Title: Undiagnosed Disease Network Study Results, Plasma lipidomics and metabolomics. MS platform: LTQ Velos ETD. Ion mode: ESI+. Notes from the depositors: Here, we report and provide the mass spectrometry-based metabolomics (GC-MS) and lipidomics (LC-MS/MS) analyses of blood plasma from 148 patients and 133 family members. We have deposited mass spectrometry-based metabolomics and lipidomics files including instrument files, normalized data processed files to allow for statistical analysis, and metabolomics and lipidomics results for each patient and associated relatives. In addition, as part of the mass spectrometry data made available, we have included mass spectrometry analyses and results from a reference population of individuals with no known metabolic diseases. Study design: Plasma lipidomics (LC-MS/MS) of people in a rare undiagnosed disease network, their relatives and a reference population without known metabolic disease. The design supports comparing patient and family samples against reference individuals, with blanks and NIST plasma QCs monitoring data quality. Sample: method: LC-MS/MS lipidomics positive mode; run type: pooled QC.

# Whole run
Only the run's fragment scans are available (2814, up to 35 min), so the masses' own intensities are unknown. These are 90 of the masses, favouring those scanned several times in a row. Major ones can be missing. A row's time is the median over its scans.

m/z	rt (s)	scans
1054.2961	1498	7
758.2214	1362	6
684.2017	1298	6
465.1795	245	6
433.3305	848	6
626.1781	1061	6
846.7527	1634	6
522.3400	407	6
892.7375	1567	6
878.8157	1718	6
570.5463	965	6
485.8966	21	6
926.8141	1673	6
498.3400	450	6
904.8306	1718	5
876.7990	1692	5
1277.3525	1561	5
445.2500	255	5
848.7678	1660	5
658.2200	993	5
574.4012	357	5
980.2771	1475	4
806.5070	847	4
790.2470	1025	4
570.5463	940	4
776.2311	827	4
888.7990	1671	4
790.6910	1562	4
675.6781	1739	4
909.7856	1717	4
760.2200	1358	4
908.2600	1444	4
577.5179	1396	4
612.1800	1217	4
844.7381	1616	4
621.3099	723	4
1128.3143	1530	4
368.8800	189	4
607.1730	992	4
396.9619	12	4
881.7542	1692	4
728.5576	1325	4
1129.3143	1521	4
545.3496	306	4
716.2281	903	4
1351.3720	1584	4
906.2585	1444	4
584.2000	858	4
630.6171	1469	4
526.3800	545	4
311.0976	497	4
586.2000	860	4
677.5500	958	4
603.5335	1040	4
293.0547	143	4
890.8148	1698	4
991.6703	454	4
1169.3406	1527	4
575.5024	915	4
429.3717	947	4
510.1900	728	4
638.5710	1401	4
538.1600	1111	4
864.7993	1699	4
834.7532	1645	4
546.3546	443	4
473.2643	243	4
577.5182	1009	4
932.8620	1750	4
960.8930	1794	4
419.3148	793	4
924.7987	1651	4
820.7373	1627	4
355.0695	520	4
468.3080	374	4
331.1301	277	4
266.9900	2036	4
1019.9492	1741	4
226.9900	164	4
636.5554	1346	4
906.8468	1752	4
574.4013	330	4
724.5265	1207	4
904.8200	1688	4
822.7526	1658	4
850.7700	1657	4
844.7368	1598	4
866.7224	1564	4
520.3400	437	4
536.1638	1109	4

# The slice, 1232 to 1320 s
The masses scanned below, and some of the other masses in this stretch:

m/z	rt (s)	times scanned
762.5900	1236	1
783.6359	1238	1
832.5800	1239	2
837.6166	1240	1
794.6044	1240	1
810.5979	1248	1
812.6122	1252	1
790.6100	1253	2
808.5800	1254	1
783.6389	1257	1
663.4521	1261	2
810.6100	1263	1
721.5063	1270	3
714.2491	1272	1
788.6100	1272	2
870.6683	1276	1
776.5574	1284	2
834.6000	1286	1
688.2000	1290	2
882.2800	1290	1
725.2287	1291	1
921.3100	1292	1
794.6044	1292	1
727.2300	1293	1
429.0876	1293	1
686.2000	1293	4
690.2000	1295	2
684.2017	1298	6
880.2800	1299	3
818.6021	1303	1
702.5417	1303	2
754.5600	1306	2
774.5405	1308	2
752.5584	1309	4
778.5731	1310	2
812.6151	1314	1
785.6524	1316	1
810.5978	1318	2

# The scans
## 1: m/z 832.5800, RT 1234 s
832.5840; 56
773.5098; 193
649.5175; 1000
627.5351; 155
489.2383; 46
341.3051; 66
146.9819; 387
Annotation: Tentatively the lipid PC 38:4 (C46H84NO8P, [M+Na]+).
Annotated peaks: 146.9819: C2H5NaO4P+ | 341.3051: C21H41O3+ | 489.2383: C25H39NaO6P+ | 627.5351: C41H71O4+ | 773.5098: C43H75NaO8P+ loss of C3H9N | 832.5840: C46H84NNaO8P+ (precursor)

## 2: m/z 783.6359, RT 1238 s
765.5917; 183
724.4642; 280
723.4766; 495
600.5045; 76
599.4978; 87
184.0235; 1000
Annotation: Composition C45H88N2O6P+; not identified further. A better scan would help confirm this.

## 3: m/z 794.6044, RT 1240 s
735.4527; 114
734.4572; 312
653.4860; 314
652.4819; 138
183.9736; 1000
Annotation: Best ion formula, uncertain: C46H85NO7P+. A better scan would help confirm this. Much of the strong signal is not assigned to this ion.

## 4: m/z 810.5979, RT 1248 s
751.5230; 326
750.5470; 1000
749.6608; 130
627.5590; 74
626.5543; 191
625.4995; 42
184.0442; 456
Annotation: Best ion formula, uncertain: C46H85NO8P+. A better scan would help confirm this.

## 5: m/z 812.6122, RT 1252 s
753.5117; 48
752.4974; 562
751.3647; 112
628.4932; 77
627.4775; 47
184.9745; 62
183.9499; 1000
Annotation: Best ion formula, uncertain: C44H88NNaO8P+. Much of the strong signal is not assigned to this ion.

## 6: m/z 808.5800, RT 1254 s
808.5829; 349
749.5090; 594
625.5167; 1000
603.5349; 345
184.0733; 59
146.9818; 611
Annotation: Best ion formula, uncertain: C44H84NNaO8P+. Likely class: Glycerophospholipids.
Annotated peaks: 146.9818: C2H5NaO4P+ | 603.5349: C39H71O4+ | 749.5090: C41H75NaO8P+ loss of C3H9N | 808.5829: C44H84NNaO8P+ (precursor)

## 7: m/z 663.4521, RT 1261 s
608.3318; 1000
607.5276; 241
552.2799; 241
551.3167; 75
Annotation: Composition C42H64O4P+; not identified further. A better scan would help confirm this. Much of the strong signal is not assigned to this ion.

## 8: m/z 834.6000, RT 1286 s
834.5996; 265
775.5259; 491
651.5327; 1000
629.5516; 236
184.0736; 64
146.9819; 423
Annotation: Best ion formula, uncertain: C46H86NNaO8P+. Likely class: Glycerophospholipids.
Annotated peaks: 146.9819: C2H5NaO4P+ | 629.5516: C41H73O4+ | 775.5259: C43H77NaO8P+ loss of C3H9N | 834.5996: C46H86NNaO8P+ (precursor)

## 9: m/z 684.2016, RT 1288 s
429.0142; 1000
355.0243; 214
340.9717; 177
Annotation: Likely siloxane background ion. A better scan would help confirm this.

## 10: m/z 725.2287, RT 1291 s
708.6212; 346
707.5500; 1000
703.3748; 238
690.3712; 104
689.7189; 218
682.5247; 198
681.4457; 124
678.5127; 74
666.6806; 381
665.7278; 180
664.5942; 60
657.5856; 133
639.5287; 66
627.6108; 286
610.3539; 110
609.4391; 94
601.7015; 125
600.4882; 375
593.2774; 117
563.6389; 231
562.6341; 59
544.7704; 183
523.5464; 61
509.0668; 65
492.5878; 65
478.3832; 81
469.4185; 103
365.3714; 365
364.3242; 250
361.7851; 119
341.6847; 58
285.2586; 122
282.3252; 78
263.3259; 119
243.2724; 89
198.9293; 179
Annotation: Best ion formula, uncertain: C33H41O18+. A better scan would help confirm this. Much of the strong signal is not assigned to this ion.

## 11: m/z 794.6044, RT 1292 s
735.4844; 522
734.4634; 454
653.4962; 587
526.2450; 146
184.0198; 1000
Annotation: Best ion formula, uncertain: C46H85NO7P+. A better scan would help confirm this. Much of the strong signal is not assigned to this ion.

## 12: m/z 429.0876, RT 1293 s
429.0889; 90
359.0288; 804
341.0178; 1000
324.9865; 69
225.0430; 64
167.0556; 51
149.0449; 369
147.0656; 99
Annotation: Likely siloxane background ion.

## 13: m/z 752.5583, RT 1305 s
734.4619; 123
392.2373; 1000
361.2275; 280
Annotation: Best ion formula, uncertain: C43H79NO7P+. A better scan would help confirm this.

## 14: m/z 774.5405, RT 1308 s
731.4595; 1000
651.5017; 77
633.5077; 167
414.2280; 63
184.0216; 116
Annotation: Best ion formula, uncertain: C43H78NNaO7P+. A better scan would help confirm this. Much of the strong signal is not assigned to this ion.

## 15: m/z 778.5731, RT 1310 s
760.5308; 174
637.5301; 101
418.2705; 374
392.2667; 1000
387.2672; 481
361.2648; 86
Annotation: Composition C45H81NO7P+; not identified further. A better scan would help confirm this.

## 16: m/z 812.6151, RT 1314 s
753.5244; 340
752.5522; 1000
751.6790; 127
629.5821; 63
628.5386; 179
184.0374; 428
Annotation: Best ion formula, uncertain: C46H87NO8P+.

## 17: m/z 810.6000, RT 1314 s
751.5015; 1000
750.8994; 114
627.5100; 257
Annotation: Best ion formula, uncertain: C46H85NO8P+. Much of the strong signal is not assigned to this ion.

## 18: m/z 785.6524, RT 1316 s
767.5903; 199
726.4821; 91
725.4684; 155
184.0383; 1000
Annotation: Probably SM 40:2;O2, C45H89N2O6P, as [M+H]+. A better scan would help confirm this.
Annotated peaks: 184.0383: C11H6NO2+

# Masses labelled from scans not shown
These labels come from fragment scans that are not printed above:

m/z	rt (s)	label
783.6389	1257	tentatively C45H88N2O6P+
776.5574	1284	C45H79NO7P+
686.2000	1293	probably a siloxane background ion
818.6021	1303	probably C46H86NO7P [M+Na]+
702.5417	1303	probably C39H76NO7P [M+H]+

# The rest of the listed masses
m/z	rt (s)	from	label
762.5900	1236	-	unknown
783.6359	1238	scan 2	probably C45H88N2O6P+
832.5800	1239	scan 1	tentatively PC 38:4, C46H84NO8P [M+Na]+
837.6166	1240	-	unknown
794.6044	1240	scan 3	tentatively C46H85NO7P+ (the spectrum may be mixed)
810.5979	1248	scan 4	tentatively C46H85NO8P+
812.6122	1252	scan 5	tentatively C44H88NNaO8P+ (the spectrum may be mixed)
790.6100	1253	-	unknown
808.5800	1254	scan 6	tentatively C44H84NNaO8P+
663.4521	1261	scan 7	probably C42H64O4P+ (the spectrum may be mixed)
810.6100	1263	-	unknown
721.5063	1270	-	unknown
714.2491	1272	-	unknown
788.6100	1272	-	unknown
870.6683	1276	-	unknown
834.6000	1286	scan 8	tentatively C46H86NNaO8P+
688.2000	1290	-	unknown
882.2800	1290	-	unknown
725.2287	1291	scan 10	tentatively C33H41O18+ (the spectrum may be mixed)
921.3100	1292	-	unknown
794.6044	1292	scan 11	tentatively C46H85NO7P+ (the spectrum may be mixed)
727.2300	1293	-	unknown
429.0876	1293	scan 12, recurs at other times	probably a siloxane background ion (perhaps background, or a peak's tail)
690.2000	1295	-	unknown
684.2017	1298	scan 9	probably a siloxane background ion
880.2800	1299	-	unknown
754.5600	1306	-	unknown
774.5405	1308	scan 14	tentatively C43H78NNaO7P+ (the spectrum may be mixed)
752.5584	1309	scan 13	tentatively C43H79NO7P+
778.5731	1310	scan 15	probably C45H81NO7P+
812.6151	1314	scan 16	tentatively C46H87NO8P+
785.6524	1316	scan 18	likely SM 40:2;O2, C45H89N2O6P [M+H]+
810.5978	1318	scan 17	tentatively C46H85NO8P+ (the spectrum may be mixed)